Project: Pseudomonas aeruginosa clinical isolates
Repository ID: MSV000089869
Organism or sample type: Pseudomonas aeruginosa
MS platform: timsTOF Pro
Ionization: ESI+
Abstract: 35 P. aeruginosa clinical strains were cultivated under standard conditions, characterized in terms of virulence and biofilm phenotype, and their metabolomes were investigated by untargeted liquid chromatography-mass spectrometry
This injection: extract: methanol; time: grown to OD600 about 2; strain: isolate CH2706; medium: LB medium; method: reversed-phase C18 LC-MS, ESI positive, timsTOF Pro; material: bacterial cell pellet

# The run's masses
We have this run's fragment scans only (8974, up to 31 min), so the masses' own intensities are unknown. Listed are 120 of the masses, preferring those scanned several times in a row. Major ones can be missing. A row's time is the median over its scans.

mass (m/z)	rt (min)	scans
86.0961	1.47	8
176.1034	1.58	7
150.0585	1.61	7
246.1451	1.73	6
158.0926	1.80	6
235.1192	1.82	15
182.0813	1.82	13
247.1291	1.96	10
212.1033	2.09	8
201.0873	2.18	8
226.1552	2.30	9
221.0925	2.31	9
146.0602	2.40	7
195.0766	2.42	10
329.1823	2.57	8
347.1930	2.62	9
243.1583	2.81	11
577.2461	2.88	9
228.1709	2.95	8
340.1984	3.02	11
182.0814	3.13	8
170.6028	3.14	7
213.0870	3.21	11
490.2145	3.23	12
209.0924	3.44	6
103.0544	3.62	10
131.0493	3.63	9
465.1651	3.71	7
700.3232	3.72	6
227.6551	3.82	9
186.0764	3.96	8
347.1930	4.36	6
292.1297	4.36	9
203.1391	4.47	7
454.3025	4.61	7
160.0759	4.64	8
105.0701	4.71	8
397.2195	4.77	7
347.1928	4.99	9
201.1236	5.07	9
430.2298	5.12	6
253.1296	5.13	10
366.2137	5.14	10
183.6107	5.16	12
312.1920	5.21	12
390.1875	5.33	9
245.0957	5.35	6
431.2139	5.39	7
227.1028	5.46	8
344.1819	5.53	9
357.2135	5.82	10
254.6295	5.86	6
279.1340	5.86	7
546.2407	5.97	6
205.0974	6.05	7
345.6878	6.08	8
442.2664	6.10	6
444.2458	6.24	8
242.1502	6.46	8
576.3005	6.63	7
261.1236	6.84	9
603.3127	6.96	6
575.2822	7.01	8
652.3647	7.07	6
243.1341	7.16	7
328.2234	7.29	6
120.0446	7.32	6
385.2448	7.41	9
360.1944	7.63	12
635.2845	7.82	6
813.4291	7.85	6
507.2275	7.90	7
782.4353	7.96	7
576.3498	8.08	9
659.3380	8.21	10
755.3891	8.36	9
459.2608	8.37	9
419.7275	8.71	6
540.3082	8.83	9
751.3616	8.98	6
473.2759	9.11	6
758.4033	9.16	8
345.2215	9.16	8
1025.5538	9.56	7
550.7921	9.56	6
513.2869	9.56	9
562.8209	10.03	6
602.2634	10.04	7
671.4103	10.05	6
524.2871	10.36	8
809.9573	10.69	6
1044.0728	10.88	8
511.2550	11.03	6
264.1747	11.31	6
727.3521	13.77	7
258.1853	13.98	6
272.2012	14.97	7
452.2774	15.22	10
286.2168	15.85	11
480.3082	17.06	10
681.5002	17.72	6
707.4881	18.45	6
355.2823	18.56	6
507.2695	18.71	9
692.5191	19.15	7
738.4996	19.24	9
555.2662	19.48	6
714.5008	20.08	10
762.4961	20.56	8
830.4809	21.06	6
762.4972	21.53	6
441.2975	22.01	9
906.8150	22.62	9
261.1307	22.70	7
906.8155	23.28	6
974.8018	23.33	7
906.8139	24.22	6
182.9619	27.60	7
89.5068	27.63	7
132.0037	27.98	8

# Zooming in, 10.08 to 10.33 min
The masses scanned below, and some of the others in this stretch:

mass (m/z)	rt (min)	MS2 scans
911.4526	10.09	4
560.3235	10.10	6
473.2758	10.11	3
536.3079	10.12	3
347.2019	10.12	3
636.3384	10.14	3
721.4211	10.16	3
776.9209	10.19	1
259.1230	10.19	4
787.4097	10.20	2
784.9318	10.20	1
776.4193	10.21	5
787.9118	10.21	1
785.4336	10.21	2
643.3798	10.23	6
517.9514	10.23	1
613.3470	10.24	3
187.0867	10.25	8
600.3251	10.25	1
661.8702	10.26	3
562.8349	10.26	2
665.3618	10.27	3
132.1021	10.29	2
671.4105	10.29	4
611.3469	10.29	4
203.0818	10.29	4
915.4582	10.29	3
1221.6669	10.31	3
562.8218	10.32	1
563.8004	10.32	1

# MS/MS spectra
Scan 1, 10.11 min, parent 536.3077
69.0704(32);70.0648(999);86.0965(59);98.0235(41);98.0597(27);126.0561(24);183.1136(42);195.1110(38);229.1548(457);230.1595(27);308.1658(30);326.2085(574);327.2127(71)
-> Ion C26H42N5O7+, likely [M+H]+ of C26H41N5O7; structure open. Class: Polypeptides.
Assigned peaks: 326.2085 C16H28N3O4+; 229.1548 C11H21N2O3+; 183.1136 C9H15N2O2+; 98.0235 C4H4NO2+; 86.0965 C5H12N+; 70.0648 C4H8N+
Candidates for C26H41N5O7 [M+H]+, with the chance of each: CC(C)CC(NC(=O)C1CCCN1C(=O)C1CCCN1C(=O)C(NC(=O)C1CCC(=O)N1)C(C)C)C(=O)O (in silico): 8%; CCC(C)C(NC(=O)C1CCCN1C(=O)C1CCCN1C(=O)C(NC(=O)C1CCC(=O)N1)C(C)C)C(=O)O (in silico): 5%; not listed: 87%

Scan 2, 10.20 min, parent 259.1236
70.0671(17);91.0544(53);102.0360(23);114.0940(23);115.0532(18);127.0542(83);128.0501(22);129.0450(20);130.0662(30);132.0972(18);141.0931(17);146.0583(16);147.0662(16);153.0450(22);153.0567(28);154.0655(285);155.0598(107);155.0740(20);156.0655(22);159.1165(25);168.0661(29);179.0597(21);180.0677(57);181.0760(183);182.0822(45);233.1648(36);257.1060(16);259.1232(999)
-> Ion C18H15N2+, likely [M+H]+ of C18H14N2; structure open.
Assigned peaks: 259.1232 C18H15N2+ (precursor); 181.0760 C12H9N2+ (loss of C6H6); 180.0677 C12H8N2+•; 179.0597 C12H7N2+ (loss of C6H8); 155.0598 C10H7N2+; 154.0655 C11H8N+; 130.0662 C9H8N+; 129.0450 C8H5N2+; 128.0501 C9H6N+; 127.0542 C10H7+; 91.0544 C7H7+
Candidates for C18H14N2 [M+H]+, with the chance of each: 1-benzyl-9H-pyrido[3,4-b]indole, c1ccc(Cc2nccc3c2[nH]c2ccccc23)cc1: 26%; Marinoquinoline C, c1ccc(Cc2nc3ccccc3c3cc[nH]c23)cc1: 5%; not listed: 69%

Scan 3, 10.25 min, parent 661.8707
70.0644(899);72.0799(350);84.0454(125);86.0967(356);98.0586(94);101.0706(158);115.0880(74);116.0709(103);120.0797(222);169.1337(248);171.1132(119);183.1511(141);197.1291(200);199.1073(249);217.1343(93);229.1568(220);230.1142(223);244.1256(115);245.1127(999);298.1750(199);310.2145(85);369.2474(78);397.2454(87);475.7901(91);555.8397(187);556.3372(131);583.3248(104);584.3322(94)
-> Small ions: 171.1132 C8H15N2O2+, 169.1337 C9H17N2O+, 116.0709 C5H10NO2+, 101.0706 C4H9N2O+, 86.0967 C5H12N+. Formula: undetermined. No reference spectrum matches.

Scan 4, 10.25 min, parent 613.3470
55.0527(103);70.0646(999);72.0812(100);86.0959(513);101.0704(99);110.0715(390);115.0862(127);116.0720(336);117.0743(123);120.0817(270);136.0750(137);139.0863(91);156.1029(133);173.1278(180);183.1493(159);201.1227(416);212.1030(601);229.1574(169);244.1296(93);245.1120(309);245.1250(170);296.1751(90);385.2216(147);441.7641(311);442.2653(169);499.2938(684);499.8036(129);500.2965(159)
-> Small ions: 115.0862 C5H11N2O+, 110.0715 C5H8N3+, 101.0704 C4H9N2O+, 72.0812 C4H10N+, 70.0646 C4H8N+. Formula: undetermined. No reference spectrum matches.

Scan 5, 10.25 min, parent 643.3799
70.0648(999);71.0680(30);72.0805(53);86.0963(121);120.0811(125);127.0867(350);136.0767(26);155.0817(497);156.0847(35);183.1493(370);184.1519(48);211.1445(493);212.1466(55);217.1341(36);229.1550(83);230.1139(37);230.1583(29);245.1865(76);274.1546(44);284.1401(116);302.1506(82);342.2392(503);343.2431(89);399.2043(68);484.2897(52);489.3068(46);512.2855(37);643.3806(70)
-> Ion C33H51N6O7+, likely [M+H]+ of C33H50N6O7; structure open.
Assigned peaks: 643.3806 C33H51N6O7+ (precursor); 489.3068 C26H41N4O5+; 342.2392 C17H32N3O4+; 302.1506 C16H20N3O3+; 284.1401 C16H18N3O2+; 274.1546 C15H20N3O2+; 245.1865 C12H25N2O3+; 229.1550 C11H21N2O3+; 211.1445 C11H19N2O2+; 183.1493 C10H19N2O+; 155.0817 C7H11N2O2+; 127.0867 C6H11N2O+; 120.0811 C8H10N+; 86.0963 C5H12N+; 72.0805 C4H10N+; 70.0648 C4H8N+
Candidates for C33H50N6O7 [M+H]+, with the chance of each: CCC(C)C(NC(=O)C(NC(=O)C1CCCN1C(=O)C(Cc1ccccc1)NC(=O)C1CCCN1C(=O)CN)C(C)CC)C(=O)O: 20%; CCC(C)C(NC(=O)C1CCCN1C(=O)C(Cc1ccccc1)NC(=O)C1CCCN1C(=O)CN)C(=O)NC(CC(C)C)C(=O)O: 8%; not listed: 72%

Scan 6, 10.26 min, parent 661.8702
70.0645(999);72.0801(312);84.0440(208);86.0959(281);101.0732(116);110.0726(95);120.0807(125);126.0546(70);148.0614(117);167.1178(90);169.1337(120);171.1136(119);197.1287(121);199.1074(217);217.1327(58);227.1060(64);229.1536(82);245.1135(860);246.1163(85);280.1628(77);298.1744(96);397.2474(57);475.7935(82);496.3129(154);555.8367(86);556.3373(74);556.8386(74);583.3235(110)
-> Small ions: 171.1136 C8H15N2O2+, 169.1337 C9H17N2O+, 167.1178 C9H15N2O+, 120.0807 C8H10N+, 84.0440 C4H6NO+. Formula: undetermined. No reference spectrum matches.

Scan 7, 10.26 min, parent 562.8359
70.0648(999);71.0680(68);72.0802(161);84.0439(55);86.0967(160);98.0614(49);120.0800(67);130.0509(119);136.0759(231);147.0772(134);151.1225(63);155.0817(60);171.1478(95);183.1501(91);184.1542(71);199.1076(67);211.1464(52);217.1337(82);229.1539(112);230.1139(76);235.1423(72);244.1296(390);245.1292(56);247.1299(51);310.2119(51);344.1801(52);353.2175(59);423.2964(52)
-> Small ions: 155.0817 C7H11N2O2+, 147.0772 C5H11N2O3+, 136.0759 C8H10NO+, 86.0967 C5H12N+, 84.0439 C4H6NO+, 70.0648 C4H8N+. Formula: undetermined. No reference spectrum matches.

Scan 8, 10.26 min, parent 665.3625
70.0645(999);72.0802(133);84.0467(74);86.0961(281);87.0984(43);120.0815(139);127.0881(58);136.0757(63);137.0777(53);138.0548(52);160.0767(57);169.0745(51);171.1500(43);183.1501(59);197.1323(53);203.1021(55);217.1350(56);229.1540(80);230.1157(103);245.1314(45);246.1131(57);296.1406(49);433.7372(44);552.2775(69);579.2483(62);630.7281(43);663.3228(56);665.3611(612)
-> Comes out with scan 5, and the two masses fit one molecule, C33H50N6O7, as [M+H]+ there and [M+Na]+ here. So this ion is probably C33H50N6NaO7+.
Assigned peaks: 665.3611 C33H50N6NaO7+ (precursor); 246.1131 C14H16NO3+; 230.1157 C12H17NNaO2+; 197.1323 C15H17+; 183.1501 C10H19N2O+; 171.1500 C9H19N2O+; 169.0745 C9H10N2Na+; 160.0767 C10H10NO+; 138.0548 C7H8NO2+; 136.0757 C8H10NO+; 120.0815 C8H10N+; 86.0961 C5H12N+; 72.0802 C4H10N+; 70.0645 C4H8N+

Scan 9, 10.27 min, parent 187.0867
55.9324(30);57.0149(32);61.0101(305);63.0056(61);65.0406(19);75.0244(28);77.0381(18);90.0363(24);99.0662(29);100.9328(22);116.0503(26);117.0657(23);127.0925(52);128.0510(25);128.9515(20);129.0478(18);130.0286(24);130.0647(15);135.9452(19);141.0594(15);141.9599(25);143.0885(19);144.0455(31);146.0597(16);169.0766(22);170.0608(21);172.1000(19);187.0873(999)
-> Ion C11H11N2O+, likely [M+H]+ of C11H10N2O; structure open.

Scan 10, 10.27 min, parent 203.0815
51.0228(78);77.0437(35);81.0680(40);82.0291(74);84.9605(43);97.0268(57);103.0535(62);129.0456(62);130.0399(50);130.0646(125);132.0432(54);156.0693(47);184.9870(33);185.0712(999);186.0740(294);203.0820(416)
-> [M+H]+ of C11H10N2O2, probably Vasicinone, O=c1c2ccccc2nc2n1CCC2O. This scan alone may not settle the call.
Assigned peaks: 203.0820 C11H11N2O2+ (precursor); 185.0712 C11H9N2O+ (loss of H2O); 130.0646 C9H8N+ (loss of C2H3NO2); 129.0456 C8H5N2+ (loss of C3H6O2); 103.0535 C8H7+; 82.0291 C4H4NO+; 51.0228 C4H3+
Candidates for C11H10N2O2 [M+H]+, with the chance of each: Vasicinone, O=c1c2ccccc2nc2n1CCC2O: 83%; not listed: 17%

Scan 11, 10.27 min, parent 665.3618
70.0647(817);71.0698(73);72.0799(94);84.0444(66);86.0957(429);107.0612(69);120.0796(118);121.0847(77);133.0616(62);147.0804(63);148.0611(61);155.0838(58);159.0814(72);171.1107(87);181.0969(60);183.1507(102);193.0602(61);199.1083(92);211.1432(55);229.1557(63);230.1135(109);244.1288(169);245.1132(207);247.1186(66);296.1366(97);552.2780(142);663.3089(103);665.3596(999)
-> Elutes with scan 5, and the two masses fit one molecule, C33H50N6O7, as [M+H]+ there and [M+Na]+ here. Without that clue: Small ions: 84.0444 C4H6NO+, 70.0647 C4H8N+. Formula: undetermined. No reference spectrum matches.

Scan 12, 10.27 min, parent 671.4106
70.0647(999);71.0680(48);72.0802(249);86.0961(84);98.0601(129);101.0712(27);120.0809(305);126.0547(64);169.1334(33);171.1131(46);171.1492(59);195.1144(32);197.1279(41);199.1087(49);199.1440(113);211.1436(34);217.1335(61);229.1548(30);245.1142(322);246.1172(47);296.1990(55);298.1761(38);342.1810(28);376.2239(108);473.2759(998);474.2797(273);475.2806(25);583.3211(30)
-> Tentative composition C35H55N6O7+.
Assigned peaks: 473.2759 C25H37N4O5+; 376.2239 C20H30N3O4+; 217.1335 C13H17N2O+; 199.1440 C10H19N2O2+; 199.1087 C9H15N2O3+; 197.1279 C10H17N2O2+; 171.1492 C9H19N2O+; 171.1131 C8H15N2O2+; 126.0547 C6H8NO2+; 120.0809 C8H10N+; 98.0601 C5H8NO+; 86.0961 C5H12N+; 72.0802 C4H10N+; 70.0647 C4H8N+
Candidates for C35H54N6O7 [M+H]+, with the chance of each: CC(C)CC(NC(=O)C(Cc1ccccc1)NC(=O)C1CCCN1C(=O)C1CCCN1C(=O)C(NC(=O)C(N)C(C)C)C(C)C)C(=O)O: 13%; not listed: 87%

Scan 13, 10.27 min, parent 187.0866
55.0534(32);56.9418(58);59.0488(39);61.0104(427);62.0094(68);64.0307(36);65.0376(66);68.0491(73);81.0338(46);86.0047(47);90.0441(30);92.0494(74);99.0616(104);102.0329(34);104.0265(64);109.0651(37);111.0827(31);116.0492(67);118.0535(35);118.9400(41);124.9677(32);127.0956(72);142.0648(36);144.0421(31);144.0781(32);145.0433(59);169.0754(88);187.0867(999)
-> Ion C11H11N2O+, likely [M+H]+ of C11H10N2O; structure open.

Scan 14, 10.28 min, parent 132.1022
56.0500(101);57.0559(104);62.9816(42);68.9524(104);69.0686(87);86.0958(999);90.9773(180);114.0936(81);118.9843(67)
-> Ion C6H14NO2+, likely [M+H]+ of C6H13NO2; structure open. Class: Carboxylic acids and derivatives. This scan alone may not settle the call.
Assigned peaks: 86.0958 C5H12N+ (loss of CH2O2); 56.0500 C3H6N+ (loss of C3H8O2)
Candidates for C6H13NO2 [M+H]+, with the chance of each: Isoleucine, CCC(C)C(N)C(=O)O: 26%; Leucine, CC(C)CC(N)C(=O)O: 7%; Norleucine, CCCCC(N)C(=O)O: 6%; not listed: 61%

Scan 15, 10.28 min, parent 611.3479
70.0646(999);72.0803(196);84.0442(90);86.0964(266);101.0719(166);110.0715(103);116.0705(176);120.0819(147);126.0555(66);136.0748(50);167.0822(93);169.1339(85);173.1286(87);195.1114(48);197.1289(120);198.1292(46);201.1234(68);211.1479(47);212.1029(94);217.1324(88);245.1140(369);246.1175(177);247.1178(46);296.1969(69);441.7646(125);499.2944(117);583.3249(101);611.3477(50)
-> Small ions: 173.1286 C8H17N2O2+, 169.1339 C9H17N2O+, 167.0822 C8H11N2O2+, 126.0555 C6H8NO2+, 116.0705 C5H10NO2+, 110.0715 C5H8N3+, 86.0964 C5H12N+, 84.0442 C4H6NO+, 72.0803 C4H10N+, 70.0646 C4H8N+. Formula: undetermined. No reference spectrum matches.

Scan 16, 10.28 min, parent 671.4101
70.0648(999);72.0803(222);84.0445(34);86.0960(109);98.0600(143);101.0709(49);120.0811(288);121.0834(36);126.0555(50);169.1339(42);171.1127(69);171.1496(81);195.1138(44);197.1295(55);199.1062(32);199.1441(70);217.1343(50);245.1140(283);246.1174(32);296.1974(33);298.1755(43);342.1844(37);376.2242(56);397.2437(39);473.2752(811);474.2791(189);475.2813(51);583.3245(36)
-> Tentative composition C35H55N6O7+.
Assigned peaks: 473.2752 C25H37N4O5+; 376.2242 C20H30N3O4+; 298.1755 C14H24N3O4+; 217.1343 C13H17N2O+; 199.1441 C10H19N2O2+; 197.1295 C10H17N2O2+; 195.1138 C10H15N2O2+; 171.1496 C9H19N2O+; 171.1127 C8H15N2O2+; 169.1339 C9H17N2O+; 126.0555 C6H8NO2+; 120.0811 C8H10N+; 101.0709 C4H9N2O+; 98.0600 C5H8NO+; 86.0960 C5H12N+; 72.0803 C4H10N+; 70.0648 C4H8N+
Candidates for C35H54N6O7 [M+H]+, with the chance of each: CC(C)CC(NC(=O)C(Cc1ccccc1)NC(=O)C1CCCN1C(=O)C1CCCN1C(=O)C(NC(=O)C(N)C(C)C)C(C)C)C(=O)O: 13%; not listed: 87%

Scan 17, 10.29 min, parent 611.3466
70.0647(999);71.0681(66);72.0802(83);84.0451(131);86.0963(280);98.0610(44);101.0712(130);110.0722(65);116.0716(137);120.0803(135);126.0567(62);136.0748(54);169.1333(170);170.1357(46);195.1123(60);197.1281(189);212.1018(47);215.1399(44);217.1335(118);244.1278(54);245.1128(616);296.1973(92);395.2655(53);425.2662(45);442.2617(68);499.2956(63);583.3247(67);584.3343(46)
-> Candidate ion formulas, none certain: C31H44FN8O4+, score 0.86. The first would be C31H43FN8O4 as [M+H]+. Assuming C31H44FN8O4+: fragment formulas: 584.3343 C30H43FN7O4+, 395.2655 C20H35N4O4+, 217.1335 C13H17N2O+, 215.1399 C10H19N2O3+, 169.1333 C9H17N2O+, 126.0567 C3H9FNO3+, 120.0803 C8H10N+, 116.0716 C5H10NO2+, 101.0712 C4H9N2O+, 98.0610 C5H8NO+, 86.0963 C5H12N+, 84.0451 C4H6NO+, 72.0802 C4H10N+, 70.0647 C4H8N+. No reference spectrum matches.

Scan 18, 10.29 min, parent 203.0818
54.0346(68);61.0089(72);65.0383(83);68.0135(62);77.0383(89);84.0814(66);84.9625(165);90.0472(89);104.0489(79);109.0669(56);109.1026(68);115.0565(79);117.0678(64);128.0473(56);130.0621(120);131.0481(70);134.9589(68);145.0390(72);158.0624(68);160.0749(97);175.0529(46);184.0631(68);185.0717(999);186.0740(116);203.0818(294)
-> [M+H]+ of C11H10N2O2; a weak lead is Vasicinone, O=c1c2ccccc2nc2n1CCC2O or something close to it.
Assigned peaks: 203.0818 C11H11N2O2+ (precursor); 185.0717 C11H9N2O+ (loss of H2O); 145.0390 C8H5N2O+ (loss of C3H6O); 104.0489 C7H6N+ (loss of C4H5NO2); 77.0383 C6H5+; 68.0135 C3H2NO+; 65.0383 C5H5+; 54.0346 C3H4N+
Candidates for C11H10N2O2 [M+H]+, with the chance of each: Vasicinone, O=c1c2ccccc2nc2n1CCC2O: 47%; not listed: 53%

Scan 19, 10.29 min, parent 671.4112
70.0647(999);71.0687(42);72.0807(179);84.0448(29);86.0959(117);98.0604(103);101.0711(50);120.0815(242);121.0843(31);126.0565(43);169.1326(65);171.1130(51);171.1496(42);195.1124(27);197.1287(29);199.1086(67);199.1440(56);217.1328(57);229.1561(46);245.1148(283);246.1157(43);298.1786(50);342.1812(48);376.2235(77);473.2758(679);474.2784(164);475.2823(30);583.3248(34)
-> Tentative composition C35H55N6O7+.
Assigned peaks: 473.2758 C25H37N4O5+; 376.2235 C20H30N3O4+; 342.1812 C19H24N3O3+; 245.1148 C11H13N6O+; 199.1440 C10H19N2O2+; 199.1086 C9H15N2O3+; 171.1496 C9H19N2O+; 171.1130 C8H15N2O2+; 120.0815 C8H10N+; 101.0711 C4H9N2O+; 98.0604 C5H8NO+; 86.0959 C5H12N+; 72.0807 C4H10N+; 70.0647 C4H8N+
Candidates for C35H54N6O7 [M+H]+, with the chance of each: CC(C)CC(NC(=O)C(Cc1ccccc1)NC(=O)C1CCCN1C(=O)C1CCCN1C(=O)C(NC(=O)C(N)C(C)C)C(C)C)C(=O)O: 13%; not listed: 87%

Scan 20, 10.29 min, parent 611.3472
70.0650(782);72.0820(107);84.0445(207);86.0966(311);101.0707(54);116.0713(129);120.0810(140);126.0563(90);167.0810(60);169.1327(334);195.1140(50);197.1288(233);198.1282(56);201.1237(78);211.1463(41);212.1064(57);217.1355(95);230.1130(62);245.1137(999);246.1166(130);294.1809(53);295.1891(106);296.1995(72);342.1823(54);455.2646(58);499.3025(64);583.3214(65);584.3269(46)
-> Small ions: 120.0810 C8H10N+, 116.0713 C5H10NO2+, 101.0707 C4H9N2O+, 86.0966 C5H12N+, 84.0445 C4H6NO+, 70.0650 C4H8N+. Formula: undetermined. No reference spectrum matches.

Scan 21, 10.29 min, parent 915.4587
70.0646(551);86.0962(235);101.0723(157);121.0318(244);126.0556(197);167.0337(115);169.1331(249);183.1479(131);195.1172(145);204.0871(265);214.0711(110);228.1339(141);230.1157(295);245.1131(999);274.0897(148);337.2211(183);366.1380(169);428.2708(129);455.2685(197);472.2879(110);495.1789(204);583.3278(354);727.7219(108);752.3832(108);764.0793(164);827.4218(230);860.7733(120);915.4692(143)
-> Small ions: 126.0556 C6H8NO2+, 86.0962 C5H12N+, 70.0646 C4H8N+. Formula: undetermined. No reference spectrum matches.

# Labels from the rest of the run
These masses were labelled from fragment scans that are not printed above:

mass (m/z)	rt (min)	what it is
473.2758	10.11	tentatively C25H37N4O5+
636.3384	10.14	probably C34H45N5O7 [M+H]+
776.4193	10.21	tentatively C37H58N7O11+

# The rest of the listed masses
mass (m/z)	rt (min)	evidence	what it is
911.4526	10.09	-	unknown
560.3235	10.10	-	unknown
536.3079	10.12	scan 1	probably C26H41N5O7 [M+H]+
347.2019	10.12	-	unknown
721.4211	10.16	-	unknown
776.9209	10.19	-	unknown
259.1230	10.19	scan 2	probably C18H14N2 [M+H]+
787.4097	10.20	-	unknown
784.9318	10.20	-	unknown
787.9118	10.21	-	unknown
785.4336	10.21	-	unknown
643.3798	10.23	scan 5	probably C33H50N6O7 [M+H]+
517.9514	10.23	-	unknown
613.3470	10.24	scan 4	unknown
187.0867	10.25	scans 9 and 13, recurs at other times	probably C11H10N2O [M+H]+ (perhaps background, or a peak's tail)
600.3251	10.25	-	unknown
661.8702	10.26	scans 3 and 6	unknown
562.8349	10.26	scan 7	unknown
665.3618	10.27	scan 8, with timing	probably [M+Na]+ of the molecule that gives 643.3798 (C33H50N6O7)
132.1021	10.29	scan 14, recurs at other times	probably C6H13NO2 [M+H]+ (perhaps background, or a peak's tail)
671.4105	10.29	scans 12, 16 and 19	tentatively C35H55N6O7+
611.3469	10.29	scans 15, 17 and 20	unknown
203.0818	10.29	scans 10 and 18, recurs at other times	likely Vasicinone, C11H10N2O2 [M+H]+ (perhaps background, or a peak's tail)
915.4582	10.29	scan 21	unknown
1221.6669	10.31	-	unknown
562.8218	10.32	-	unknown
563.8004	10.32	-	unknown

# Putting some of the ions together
- At 10.23 min, 2 masses probably come from one molecule, C33H50N6O7: 643.3798 [M+H]+ and 665.3618 [M+Na]+.